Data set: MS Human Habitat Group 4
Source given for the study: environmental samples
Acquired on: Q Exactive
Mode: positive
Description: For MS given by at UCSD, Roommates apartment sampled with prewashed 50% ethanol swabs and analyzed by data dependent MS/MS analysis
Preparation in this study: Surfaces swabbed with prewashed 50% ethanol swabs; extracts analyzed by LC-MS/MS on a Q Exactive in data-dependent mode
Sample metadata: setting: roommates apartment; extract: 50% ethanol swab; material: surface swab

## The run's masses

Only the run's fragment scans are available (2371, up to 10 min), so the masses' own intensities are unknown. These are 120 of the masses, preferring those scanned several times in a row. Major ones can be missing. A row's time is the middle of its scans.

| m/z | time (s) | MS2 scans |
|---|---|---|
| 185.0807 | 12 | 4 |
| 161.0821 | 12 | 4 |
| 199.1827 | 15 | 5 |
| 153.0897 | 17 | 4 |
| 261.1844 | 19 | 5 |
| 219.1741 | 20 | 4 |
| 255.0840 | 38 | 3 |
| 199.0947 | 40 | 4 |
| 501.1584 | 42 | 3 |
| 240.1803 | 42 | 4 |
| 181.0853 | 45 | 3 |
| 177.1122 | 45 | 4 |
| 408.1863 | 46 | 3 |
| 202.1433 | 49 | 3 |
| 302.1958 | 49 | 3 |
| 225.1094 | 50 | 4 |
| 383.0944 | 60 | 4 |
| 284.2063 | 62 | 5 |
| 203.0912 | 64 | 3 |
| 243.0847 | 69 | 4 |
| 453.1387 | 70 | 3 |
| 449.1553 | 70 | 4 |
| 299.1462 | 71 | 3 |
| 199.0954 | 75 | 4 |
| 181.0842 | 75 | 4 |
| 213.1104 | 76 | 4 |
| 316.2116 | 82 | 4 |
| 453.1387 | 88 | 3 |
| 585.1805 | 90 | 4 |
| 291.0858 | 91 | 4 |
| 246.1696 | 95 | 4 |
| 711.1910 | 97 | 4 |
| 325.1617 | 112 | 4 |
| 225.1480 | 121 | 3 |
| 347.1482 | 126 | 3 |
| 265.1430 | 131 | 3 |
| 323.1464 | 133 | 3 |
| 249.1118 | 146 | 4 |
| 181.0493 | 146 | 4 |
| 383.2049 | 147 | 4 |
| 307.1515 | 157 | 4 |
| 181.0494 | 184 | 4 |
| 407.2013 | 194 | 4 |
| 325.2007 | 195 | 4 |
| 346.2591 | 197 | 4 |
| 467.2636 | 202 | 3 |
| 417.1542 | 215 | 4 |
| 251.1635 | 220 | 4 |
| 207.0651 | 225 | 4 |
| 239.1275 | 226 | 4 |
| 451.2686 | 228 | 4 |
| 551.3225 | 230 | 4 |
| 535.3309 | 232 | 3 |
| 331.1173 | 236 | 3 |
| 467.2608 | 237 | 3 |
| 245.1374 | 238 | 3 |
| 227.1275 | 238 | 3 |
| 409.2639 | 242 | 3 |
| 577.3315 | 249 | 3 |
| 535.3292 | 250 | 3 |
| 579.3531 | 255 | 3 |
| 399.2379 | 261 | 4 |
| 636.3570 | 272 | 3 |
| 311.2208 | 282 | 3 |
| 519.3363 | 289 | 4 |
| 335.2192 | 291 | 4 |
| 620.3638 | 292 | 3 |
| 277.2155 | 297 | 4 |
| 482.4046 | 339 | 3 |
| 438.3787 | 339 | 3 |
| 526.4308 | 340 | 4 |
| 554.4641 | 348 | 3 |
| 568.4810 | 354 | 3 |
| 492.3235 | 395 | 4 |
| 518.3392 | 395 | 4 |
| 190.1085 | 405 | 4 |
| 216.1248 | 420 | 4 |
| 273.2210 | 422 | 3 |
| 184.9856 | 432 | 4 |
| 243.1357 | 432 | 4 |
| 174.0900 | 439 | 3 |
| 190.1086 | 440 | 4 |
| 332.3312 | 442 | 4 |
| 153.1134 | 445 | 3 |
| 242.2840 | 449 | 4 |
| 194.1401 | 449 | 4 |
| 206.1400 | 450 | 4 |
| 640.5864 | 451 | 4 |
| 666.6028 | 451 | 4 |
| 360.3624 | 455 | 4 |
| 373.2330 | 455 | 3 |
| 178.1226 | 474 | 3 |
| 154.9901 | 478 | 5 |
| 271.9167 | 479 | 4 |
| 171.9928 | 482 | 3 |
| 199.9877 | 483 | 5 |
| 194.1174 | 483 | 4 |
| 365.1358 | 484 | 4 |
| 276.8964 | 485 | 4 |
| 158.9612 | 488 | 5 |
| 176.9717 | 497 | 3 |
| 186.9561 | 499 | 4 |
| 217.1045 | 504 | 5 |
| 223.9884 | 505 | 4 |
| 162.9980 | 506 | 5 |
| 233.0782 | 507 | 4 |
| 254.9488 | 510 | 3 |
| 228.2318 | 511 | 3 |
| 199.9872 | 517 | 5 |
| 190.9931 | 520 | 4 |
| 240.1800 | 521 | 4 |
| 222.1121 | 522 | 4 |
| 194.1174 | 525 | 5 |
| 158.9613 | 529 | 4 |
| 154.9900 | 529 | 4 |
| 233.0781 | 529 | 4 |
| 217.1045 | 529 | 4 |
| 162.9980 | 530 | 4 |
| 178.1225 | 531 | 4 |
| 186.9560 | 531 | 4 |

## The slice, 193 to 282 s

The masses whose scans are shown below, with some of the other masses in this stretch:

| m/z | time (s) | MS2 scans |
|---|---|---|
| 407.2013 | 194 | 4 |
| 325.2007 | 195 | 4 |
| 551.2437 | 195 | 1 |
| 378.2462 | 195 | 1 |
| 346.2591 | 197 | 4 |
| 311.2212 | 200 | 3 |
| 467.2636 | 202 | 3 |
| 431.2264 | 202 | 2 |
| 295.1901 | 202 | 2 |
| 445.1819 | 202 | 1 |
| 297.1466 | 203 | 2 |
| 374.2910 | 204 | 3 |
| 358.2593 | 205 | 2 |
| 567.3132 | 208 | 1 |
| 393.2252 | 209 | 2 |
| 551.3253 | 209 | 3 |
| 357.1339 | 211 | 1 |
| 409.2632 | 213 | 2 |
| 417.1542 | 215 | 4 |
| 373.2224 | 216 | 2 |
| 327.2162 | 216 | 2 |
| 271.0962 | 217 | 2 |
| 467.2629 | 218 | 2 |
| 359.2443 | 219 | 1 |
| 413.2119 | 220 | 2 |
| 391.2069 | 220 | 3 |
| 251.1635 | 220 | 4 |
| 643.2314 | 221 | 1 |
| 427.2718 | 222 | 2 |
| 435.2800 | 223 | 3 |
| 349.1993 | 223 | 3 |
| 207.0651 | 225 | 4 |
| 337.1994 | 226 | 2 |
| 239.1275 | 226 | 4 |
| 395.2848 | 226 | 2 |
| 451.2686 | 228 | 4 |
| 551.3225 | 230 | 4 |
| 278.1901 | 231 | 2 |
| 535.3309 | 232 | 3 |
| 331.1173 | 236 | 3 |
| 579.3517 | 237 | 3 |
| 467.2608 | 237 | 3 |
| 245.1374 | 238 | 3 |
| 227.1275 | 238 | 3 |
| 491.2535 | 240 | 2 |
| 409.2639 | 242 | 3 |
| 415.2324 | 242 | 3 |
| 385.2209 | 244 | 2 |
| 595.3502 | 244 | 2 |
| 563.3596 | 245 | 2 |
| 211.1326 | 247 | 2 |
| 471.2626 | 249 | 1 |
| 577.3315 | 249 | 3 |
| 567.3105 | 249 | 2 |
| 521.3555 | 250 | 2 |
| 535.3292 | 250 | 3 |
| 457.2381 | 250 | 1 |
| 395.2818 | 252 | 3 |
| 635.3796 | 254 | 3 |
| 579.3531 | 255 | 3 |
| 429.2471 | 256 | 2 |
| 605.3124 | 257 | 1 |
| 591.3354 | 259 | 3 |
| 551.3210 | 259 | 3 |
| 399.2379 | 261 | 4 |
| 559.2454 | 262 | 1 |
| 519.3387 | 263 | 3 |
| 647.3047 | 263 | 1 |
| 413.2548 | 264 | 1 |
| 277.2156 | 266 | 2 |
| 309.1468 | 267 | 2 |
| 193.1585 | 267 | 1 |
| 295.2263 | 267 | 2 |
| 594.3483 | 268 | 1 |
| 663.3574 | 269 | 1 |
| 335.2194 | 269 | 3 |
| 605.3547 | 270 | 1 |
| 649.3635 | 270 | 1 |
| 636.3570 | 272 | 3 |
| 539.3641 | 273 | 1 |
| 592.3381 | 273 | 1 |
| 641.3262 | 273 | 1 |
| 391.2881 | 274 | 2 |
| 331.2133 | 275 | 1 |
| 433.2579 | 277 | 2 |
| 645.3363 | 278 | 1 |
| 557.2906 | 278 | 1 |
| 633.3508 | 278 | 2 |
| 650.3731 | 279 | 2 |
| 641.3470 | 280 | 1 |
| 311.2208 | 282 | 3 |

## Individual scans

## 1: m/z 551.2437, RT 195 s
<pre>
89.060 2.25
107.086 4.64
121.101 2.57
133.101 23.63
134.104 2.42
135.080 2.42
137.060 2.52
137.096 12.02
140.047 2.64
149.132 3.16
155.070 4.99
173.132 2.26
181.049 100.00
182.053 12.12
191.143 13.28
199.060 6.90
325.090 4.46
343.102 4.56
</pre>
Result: Ranked ion formulas (unconfirmed): C23H39N2O13+, score 0.68. If C23H39N2O13+: fragments: 343.102 C15H19O9+, 199.060 C9H11O5+, 191.143 C13H19O+, 181.049 C9H9O4+, 155.070 C8H11O3+, 137.096 C9H13O+, 133.101 C10H13+, 107.086 C8H11+. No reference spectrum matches.

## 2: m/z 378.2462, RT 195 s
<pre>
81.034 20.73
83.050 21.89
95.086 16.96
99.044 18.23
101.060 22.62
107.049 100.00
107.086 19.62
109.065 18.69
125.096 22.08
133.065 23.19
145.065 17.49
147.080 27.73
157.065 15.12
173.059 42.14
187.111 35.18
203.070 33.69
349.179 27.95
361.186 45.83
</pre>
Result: Small ions: 109.065 C7H9O+, 107.086 C8H11+, 107.049 C7H7O+, 101.060 C5H9O2+, 99.044 C5H7O2+, 95.086 C7H11+, 83.050 C5H7O+, 81.034 C5H5O+. No confident formula. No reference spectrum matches.

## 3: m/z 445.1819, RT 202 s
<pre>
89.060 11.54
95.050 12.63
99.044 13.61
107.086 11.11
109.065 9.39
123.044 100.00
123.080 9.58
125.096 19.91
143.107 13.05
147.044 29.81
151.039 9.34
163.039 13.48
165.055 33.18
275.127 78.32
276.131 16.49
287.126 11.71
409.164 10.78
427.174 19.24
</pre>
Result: Small ions: 143.107 C8H15O2+, 123.044 C7H7O2+, 109.065 C7H9O+, 107.086 C8H11+, 99.044 C5H7O2+, 95.050 C6H7O+, 89.060 C4H9O2+. No confident formula. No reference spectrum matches.

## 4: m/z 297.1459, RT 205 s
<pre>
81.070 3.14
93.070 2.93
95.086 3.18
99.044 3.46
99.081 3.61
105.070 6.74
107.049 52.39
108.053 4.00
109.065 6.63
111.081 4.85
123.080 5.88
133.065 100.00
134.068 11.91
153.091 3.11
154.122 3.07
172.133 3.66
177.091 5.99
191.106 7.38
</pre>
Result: Ranked ion formulas (unconfirmed): C12H26O6P+, score 0.87; C17H22NaO3+, score 0.09. The first would be C12H25O6P as [M+H]+. If C12H26O6P+: fragments: 191.106 C12H15O2+, 177.091 C11H13O2+, 133.065 C9H9O+, 111.081 C7H11O+, 109.065 C7H9O+, 107.049 C7H7O+, 105.070 C8H9+. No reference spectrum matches.

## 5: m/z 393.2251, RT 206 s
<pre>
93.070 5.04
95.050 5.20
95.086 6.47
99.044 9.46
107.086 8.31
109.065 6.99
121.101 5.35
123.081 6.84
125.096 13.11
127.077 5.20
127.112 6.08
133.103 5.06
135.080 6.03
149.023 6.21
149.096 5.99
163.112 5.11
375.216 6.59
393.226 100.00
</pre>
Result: C20H34NaO6+; most likely C20H34O6 as [M+Na]+. No structure assigned.
Fragment ions:
  93.070: C7H9+
  95.050: C6H7O+
  95.086: C7H11+
  99.044: C5H7O2+
  107.086: C8H11+
  109.065: C7H9O+
  127.112: C8H15O+
  149.023: C8H5O3+
  149.096: C10H13O+
  163.112: C11H15O+
  375.216: C20H32NaO5+ (loss of H2O)
  393.226: precursor

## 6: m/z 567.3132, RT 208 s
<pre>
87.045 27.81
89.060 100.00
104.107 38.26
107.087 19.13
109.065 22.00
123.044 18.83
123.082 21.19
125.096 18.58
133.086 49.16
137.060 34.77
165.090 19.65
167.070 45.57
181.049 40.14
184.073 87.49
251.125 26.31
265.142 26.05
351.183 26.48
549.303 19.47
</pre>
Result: Losses from the precursor: H2O to 549.303. Small ions: 133.086 C6H13O3+, 109.065 C7H9O+, 104.107 C5H14NO+, 89.060 C4H9O2+, 87.045 C4H7O2+. No confident formula. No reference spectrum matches.

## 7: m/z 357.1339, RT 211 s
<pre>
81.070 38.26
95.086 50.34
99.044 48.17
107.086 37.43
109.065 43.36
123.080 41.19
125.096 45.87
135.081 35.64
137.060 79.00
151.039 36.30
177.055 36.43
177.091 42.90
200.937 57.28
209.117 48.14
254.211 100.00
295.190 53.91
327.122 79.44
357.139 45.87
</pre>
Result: Small ions: 109.065 C7H9O+, 107.086 C8H11+, 99.044 C5H7O2+, 95.086 C7H11+, 81.070 C6H9+. No confident formula. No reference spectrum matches.

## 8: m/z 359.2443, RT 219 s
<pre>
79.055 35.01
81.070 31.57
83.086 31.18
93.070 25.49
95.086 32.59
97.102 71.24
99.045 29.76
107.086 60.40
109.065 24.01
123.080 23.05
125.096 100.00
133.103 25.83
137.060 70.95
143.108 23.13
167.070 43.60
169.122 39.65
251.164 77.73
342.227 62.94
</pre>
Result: Small ions: 109.065 C7H9O+, 107.086 C8H11+, 97.102 C7H13+, 95.086 C7H11+, 93.070 C7H9+, 83.086 C6H11+, 81.070 C6H9+, 79.055 C6H7+. No confident formula. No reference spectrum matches.

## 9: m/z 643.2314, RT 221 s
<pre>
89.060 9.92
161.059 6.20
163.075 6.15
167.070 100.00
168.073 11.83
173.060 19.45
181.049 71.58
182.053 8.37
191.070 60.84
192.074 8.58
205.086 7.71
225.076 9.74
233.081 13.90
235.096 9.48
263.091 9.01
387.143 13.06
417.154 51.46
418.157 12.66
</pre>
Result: Small ions: 89.060 C4H9O2+. No confident formula. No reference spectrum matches.

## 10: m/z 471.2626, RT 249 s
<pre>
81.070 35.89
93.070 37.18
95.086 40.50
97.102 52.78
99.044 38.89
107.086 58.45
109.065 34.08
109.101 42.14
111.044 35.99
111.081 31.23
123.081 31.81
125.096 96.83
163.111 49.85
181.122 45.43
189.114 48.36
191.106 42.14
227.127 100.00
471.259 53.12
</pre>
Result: Small ions: 111.081 C7H11O+, 111.044 C6H7O2+, 109.101 C8H13+, 109.065 C7H9O+, 107.086 C8H11+, 99.044 C5H7O2+, 97.102 C7H13+, 95.086 C7H11+, 93.070 C7H9+, 81.070 C6H9+. Ranked ion formulas (unconfirmed): C22H39N4O5S+, score 0.21. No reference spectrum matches.

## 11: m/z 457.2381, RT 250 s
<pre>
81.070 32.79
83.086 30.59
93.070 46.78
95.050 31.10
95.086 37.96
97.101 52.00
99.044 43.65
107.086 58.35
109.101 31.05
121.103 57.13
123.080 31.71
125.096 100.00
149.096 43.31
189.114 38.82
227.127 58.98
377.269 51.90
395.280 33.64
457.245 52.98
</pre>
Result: Small ions: 149.096 C10H13O+, 109.101 C8H13+, 107.086 C8H11+, 99.044 C5H7O2+, 97.101 C7H13+, 95.086 C7H11+, 95.050 C6H7O+, 93.070 C7H9+, 83.086 C6H11+, 81.070 C6H9+. No confident formula. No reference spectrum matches.

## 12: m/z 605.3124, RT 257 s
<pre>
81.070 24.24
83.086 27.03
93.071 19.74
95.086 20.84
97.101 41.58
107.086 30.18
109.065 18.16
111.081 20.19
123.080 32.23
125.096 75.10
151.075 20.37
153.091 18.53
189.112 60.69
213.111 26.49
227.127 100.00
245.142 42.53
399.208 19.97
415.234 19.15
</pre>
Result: Small ions: 111.081 C7H11O+, 109.065 C7H9O+, 107.086 C8H11+, 97.101 C7H13+, 95.086 C7H11+, 83.086 C6H11+, 81.070 C6H9+. Ranked ion formulas (unconfirmed): C24H49N2O15+, score 0.11. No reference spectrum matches.

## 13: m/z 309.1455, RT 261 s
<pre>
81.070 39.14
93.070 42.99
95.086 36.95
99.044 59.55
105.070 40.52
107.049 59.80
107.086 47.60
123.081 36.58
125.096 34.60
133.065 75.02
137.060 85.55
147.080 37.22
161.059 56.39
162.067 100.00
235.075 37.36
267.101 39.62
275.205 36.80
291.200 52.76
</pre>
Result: Ranked ion formulas (unconfirmed): C13H26O6P+, score 0.50; C18H22NaO3+, score 0.10. The first would be C13H25O6P as [M+H]+. If C13H26O6P+: fragment formulas: 161.059 C10H9O2+, 147.080 C10H11O+, 137.060 C8H9O2+, 133.065 C9H9O+, 107.086 C8H11+, 107.049 C7H7O+, 105.070 C8H9+, 99.044 C5H7O2+, 95.086 C7H11+, 93.070 C7H9+, 81.070 C6H9+. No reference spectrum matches.

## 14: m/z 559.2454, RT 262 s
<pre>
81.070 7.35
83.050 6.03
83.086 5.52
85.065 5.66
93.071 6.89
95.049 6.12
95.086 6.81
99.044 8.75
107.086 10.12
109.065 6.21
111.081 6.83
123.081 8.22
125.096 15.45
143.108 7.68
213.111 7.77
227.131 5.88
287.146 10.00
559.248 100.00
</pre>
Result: Small ions: 111.081 C7H11O+, 109.065 C7H9O+, 107.086 C8H11+, 99.044 C5H7O2+, 95.086 C7H11+, 95.049 C6H7O+, 85.065 C5H9O+, 83.086 C6H11+, 83.050 C5H7O+, 81.070 C6H9+. Ranked ion formulas (unconfirmed): C20H39N4O14+, score 0.13. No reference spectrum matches.

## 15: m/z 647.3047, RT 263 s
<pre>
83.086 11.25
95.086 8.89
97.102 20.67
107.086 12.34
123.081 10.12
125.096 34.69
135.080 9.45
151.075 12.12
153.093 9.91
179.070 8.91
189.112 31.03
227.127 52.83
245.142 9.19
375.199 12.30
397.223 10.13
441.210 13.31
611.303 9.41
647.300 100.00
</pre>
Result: Small ions: 107.086 C8H11+, 97.102 C7H13+, 95.086 C7H11+, 83.086 C6H11+. No confident formula. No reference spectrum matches.

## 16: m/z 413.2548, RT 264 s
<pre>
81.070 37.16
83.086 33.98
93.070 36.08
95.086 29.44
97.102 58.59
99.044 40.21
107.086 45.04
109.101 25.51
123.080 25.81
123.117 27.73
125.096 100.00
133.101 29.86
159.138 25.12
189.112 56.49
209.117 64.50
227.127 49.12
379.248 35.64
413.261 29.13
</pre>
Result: Best ion formula, uncertain: C22H37O7+.
Fragment ions:
  81.070: C6H9+
  83.086: C6H11+
  93.070: C7H9+
  95.086: C7H11+
  97.102: C7H13+
  99.044: C5H7O2+
  107.086: C8H11+
  109.101: C8H13+
  123.117: C9H15+
  133.101: C10H13+
  159.138: C9H19O2+
  189.112: C9H17O4+
  209.117: C12H17O3+
  227.127: C12H19O4+

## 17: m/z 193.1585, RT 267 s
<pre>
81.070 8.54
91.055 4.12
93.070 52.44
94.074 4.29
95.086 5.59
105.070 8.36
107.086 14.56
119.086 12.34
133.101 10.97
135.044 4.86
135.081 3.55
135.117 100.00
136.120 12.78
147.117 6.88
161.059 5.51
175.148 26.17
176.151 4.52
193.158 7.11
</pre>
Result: C13H21O+; most likely C13H20O as [M+H]+. No structure assigned.
Possible structures for C13H20O [M+H]+ (probability):
  5% Ionone, CC(=O)C=CC1C(C)=CCCC1(C)C
  5% 1-(3-methyl-6-prop-1-en-2-ylcyclohex-2-en-1-yl)propan-2-one, C=C(C)C1CCC(C)=CC1CC(C)=O
  4% pseudoionone, CC(=O)C=CC=C(C)CCC=C(C)C
  86% none of these
Fragment ions:
  81.070: C6H9+
  91.055: C7H7+
  93.070: C7H9+
  95.086: C7H11+ (loss of C6H10O)
  105.070: C8H9+ (loss of C5H12O)
  107.086: C8H11+ (loss of C5H10O)
  119.086: C9H11+ (loss of C4H10O)
  133.101: C10H13+ (loss of C3H8O)
  135.117: C10H15+ (loss of C3H6O)
  147.117: C11H15+ (loss of C2H6O)
  175.148: C13H19+ (loss of H2O)
  193.158: precursor

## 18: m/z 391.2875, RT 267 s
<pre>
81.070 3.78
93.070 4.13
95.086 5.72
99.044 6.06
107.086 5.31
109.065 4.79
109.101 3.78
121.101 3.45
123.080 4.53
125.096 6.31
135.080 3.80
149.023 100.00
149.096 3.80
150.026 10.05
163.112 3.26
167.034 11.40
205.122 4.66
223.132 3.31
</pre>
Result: Small ions: 107.086 C8H11+, 99.044 C5H7O2+, 95.086 C7H11+. Ranked ion formulas (unconfirmed): C21H43O4S+, score 0.41. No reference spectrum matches.

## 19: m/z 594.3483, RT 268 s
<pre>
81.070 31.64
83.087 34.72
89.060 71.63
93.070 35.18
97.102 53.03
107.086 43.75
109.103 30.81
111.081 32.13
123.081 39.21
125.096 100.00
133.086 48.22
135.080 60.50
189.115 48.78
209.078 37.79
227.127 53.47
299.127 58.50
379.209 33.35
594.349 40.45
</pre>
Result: Ranked ion formulas (unconfirmed): C28H52NO12+, score 0.72. If C28H52NO12+: peaks explained: 299.127 C18H19O4+, 227.127 C12H19O4+, 133.086 C6H13O3+, 111.081 C7H11O+, 107.086 C8H11+, 97.102 C7H13+, 93.070 C7H9+, 89.060 C4H9O2+, 81.070 C6H9+. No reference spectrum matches.

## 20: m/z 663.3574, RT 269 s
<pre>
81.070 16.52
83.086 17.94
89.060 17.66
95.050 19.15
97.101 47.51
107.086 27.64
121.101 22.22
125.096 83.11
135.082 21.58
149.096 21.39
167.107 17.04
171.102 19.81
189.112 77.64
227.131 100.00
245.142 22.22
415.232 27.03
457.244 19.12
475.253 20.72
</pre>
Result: C32H55O14+; most likely C32H54O14 as [M+H]+. No structure assigned.
Fragment ions:
  81.070: C6H9+
  83.086: C6H11+
  89.060: C4H9O2+
  95.050: C6H7O+
  97.101: C7H13+
  107.086: C8H11+
  149.096: C10H13O+
  167.107: C10H15O2+
  171.102: C9H15O3+
  189.112: C9H17O4+
  415.232: C21H35O8+
  457.244: C23H37O9+
  475.253: C23H39O10+

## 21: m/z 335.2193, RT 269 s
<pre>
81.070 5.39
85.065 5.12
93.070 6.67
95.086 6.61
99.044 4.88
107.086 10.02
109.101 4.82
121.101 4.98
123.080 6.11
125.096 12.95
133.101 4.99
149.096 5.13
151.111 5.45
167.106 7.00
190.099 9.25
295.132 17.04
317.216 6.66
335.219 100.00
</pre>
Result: Best ion formula, uncertain: C18H32NaO4+. This ion alone may not settle the call.
Fragment ions:
  81.070: C6H9+
  85.065: C5H9O+
  93.070: C7H9+
  95.086: C7H11+
  99.044: C5H7O2+
  107.086: C8H11+
  109.101: C8H13+
  133.101: C10H13+
  149.096: C10H13O+
  151.111: C10H15O+
  167.106: C10H15O2+
  335.219: precursor

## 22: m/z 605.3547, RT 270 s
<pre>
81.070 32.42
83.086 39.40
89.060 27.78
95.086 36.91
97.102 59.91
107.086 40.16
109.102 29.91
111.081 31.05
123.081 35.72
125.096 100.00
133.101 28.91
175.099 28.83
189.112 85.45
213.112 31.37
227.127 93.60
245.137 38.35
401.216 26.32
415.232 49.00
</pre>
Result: C30H53O12+; most likely C30H52O12 as [M+H]+. No structure assigned.
Fragment ions:
  81.070: C6H9+
  83.086: C6H11+
  89.060: C4H9O2+
  95.086: C7H11+
  97.102: C7H13+
  107.086: C8H11+
  109.102: C8H13+
  111.081: C7H11O+
  133.101: C10H13+
  189.112: C9H17O4+
  213.112: C11H17O4+
  227.127: C12H19O4+
  245.137: C12H21O5+
  401.216: C20H33O8+
  415.232: C21H35O8+

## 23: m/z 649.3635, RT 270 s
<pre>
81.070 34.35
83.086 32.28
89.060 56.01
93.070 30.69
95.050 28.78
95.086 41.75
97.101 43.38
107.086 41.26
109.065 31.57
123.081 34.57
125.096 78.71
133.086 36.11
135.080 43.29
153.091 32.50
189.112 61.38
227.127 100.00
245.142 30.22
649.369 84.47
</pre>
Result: Ranked ion formulas (unconfirmed): C28H57O16+, score 0.51. The first would be C28H56O16 as [M+H]+. If C28H57O16+: assigned ions: 227.127 C12H19O4+, 189.112 C9H17O4+, 153.091 C9H13O2+, 133.086 C6H13O3+, 109.065 C7H9O+, 107.086 C8H11+, 97.101 C7H13+, 95.086 C7H11+, 95.050 C6H7O+, 93.070 C7H9+, 89.060 C4H9O2+, 83.086 C6H11+, 81.070 C6H9+. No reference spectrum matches.

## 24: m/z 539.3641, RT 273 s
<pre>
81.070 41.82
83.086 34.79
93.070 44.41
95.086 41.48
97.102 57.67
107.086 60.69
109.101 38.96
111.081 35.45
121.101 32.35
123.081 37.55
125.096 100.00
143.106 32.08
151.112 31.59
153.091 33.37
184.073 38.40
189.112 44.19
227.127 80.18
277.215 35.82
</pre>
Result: Small ions: 151.112 C10H15O+, 111.081 C7H11O+, 109.101 C8H13+, 107.086 C8H11+, 97.102 C7H13+, 95.086 C7H11+, 93.070 C7H9+, 83.086 C6H11+, 81.070 C6H9+. No confident formula. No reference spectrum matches.

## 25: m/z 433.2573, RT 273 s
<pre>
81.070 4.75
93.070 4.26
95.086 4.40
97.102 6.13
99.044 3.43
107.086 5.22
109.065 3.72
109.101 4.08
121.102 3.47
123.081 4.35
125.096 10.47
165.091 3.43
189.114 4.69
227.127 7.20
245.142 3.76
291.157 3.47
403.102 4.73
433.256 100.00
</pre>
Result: Small ions: 109.101 C8H13+, 109.065 C7H9O+, 107.086 C8H11+, 99.044 C5H7O2+, 97.102 C7H13+, 95.086 C7H11+, 93.070 C7H9+, 81.070 C6H9+. No confident formula. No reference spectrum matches. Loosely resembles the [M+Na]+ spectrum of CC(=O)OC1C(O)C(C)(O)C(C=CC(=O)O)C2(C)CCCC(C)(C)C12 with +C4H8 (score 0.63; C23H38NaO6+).

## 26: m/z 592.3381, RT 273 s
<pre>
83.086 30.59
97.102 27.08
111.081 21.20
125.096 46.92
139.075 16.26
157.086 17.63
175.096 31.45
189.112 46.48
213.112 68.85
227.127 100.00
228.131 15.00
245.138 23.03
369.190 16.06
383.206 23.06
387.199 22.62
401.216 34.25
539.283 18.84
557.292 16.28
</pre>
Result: Small ions: 157.086 C8H13O3+, 111.081 C7H11O+, 97.102 C7H13+, 83.086 C6H11+. No confident formula. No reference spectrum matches.

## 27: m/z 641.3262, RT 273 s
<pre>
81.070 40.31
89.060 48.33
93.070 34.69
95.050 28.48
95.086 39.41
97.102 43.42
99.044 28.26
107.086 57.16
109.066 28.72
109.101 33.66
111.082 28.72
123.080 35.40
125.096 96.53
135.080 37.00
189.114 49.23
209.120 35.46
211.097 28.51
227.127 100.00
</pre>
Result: Small ions: 109.101 C8H13+, 107.086 C8H11+, 99.044 C5H7O2+, 97.102 C7H13+, 95.086 C7H11+, 93.070 C7H9+, 89.060 C4H9O2+, 81.070 C6H9+. No confident formula. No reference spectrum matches.

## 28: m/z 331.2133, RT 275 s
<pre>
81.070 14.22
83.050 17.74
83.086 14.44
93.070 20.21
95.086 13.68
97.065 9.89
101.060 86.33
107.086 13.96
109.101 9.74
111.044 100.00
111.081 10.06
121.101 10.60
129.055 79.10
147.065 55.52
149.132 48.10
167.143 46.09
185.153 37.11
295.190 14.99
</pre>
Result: Small ions: 167.143 C11H19O+, 149.132 C11H17+, 129.055 C6H9O3+, 111.081 C7H11O+, 111.044 C6H7O2+, 109.101 C8H13+, 107.086 C8H11+, 101.060 C5H9O2+, 97.065 C6H9O+, 95.086 C7H11+, 93.070 C7H9+, 83.086 C6H11+, 83.050 C5H7O+, 81.070 C6H9+. No confident formula. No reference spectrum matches.

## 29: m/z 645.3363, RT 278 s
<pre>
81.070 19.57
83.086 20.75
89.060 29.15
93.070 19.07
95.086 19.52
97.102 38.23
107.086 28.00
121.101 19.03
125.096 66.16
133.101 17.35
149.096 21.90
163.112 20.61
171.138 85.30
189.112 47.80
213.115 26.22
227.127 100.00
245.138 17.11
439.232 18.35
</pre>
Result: Small ions: 163.112 C11H15O+, 149.096 C10H13O+, 133.101 C10H13+, 107.086 C8H11+, 97.102 C7H13+, 95.086 C7H11+, 93.070 C7H9+, 89.060 C4H9O2+, 83.086 C6H11+, 81.070 C6H9+. Ranked ion formulas (unconfirmed): C34H49N2O10+, score 0.13. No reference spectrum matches.

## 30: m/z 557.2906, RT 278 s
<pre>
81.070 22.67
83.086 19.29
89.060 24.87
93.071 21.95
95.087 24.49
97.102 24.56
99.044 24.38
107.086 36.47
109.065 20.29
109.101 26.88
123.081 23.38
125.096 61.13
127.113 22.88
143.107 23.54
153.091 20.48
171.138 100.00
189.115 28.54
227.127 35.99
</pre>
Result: Small ions: 143.107 C8H15O2+, 109.101 C8H13+, 109.065 C7H9O+, 107.086 C8H11+, 99.044 C5H7O2+, 97.102 C7H13+, 89.060 C4H9O2+, 83.086 C6H11+, 81.070 C6H9+. Ranked ion formulas (unconfirmed): C23H45N2O13+, score 0.23. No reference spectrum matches.

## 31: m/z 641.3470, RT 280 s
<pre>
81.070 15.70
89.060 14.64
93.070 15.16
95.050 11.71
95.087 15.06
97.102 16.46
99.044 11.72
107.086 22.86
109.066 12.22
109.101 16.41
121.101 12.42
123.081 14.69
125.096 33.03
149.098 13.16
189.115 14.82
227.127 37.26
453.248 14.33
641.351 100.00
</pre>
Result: Best ion formula, uncertain: C31H54NaO12+. This ion alone may not settle the call.
Fragment ions:
  81.070: C6H9+
  89.060: C4H9O2+
  93.070: C7H9+
  97.102: C7H13+
  99.044: C5H7O2+
  107.086: C8H11+
  109.101: C8H13+
  227.127: C12H19O4+
  641.351: precursor

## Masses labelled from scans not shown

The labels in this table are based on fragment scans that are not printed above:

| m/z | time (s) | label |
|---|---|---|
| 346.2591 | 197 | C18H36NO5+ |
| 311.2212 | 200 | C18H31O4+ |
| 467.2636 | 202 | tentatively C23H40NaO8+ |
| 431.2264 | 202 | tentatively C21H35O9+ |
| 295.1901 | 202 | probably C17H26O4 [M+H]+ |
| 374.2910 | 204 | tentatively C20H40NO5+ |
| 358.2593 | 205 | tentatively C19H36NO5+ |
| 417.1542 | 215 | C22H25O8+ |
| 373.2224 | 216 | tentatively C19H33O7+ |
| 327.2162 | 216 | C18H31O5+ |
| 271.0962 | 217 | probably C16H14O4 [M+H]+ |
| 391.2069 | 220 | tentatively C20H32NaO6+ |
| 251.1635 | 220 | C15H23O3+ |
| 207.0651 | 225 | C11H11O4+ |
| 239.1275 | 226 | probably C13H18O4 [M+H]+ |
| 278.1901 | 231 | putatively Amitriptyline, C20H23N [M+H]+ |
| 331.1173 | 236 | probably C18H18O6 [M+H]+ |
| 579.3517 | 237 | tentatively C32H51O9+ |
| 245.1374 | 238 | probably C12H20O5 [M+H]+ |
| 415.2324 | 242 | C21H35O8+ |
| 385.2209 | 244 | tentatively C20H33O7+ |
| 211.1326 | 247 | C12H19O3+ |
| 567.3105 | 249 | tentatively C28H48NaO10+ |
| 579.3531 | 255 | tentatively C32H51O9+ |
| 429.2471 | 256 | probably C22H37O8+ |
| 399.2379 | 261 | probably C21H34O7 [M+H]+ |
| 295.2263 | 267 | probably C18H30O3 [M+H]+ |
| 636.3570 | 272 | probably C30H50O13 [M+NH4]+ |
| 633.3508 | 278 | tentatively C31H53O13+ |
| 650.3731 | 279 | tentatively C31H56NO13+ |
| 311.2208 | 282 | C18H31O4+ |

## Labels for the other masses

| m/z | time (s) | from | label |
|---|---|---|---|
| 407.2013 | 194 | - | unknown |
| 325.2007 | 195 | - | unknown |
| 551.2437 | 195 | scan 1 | unknown |
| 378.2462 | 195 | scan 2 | unknown |
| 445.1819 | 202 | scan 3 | unknown |
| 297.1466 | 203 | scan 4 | unknown |
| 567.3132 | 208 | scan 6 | unknown |
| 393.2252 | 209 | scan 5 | probably C20H34O6 [M+Na]+ |
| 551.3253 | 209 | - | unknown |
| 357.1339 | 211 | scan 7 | unknown |
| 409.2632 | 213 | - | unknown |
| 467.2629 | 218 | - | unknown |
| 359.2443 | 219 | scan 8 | unknown |
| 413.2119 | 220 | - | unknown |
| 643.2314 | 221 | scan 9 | unknown |
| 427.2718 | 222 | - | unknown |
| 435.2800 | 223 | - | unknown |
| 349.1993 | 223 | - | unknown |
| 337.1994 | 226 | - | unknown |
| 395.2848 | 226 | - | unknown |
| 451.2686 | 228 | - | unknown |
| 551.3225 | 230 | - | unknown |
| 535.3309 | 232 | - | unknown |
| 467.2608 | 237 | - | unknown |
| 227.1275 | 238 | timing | probably [M+H-H2O]+ of the molecule that gives 245.1374 (C12H20O5) |
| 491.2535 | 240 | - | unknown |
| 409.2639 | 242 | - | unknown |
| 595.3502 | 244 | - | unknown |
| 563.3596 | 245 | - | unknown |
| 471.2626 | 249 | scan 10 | unknown |
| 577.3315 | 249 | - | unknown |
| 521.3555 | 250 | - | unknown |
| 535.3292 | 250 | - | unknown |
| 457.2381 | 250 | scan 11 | unknown |
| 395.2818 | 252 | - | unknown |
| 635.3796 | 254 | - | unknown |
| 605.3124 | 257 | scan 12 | unknown |
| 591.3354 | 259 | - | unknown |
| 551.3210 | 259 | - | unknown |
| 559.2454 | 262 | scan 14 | unknown |
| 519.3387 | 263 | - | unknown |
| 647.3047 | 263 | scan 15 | unknown |
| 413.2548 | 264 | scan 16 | tentatively C22H37O7+ |
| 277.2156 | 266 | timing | probably [M+H-H2O]+ of the molecule that gives 295.2263 (C18H30O3) |
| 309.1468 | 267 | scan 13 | unknown |
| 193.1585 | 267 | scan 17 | probably C13H20O [M+H]+ |
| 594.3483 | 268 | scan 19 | unknown |
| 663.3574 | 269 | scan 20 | probably C32H54O14 [M+H]+ |
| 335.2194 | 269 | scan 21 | tentatively C18H32NaO4+ |
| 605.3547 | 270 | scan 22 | probably C30H52O12 [M+H]+ |
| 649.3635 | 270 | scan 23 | unknown |
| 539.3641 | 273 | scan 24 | unknown |
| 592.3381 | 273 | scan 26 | unknown |
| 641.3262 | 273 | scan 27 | unknown |
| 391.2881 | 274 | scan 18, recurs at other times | unknown (perhaps background, or a peak's tail) |
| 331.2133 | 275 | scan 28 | unknown |
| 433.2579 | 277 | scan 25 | unknown |
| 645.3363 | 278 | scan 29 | unknown |
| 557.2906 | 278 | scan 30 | unknown |
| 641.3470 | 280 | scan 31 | tentatively C31H54NaO12+ |

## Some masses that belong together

- At 238 s, 2 masses probably come from one molecule, C12H20O5: 245.1374 [M+H]+ and 227.1275 [M+H-H2O]+.
- At 267 s, 2 masses probably come from one molecule, C18H30O3: 295.2263 [M+H]+ and 277.2156 [M+H-H2O]+.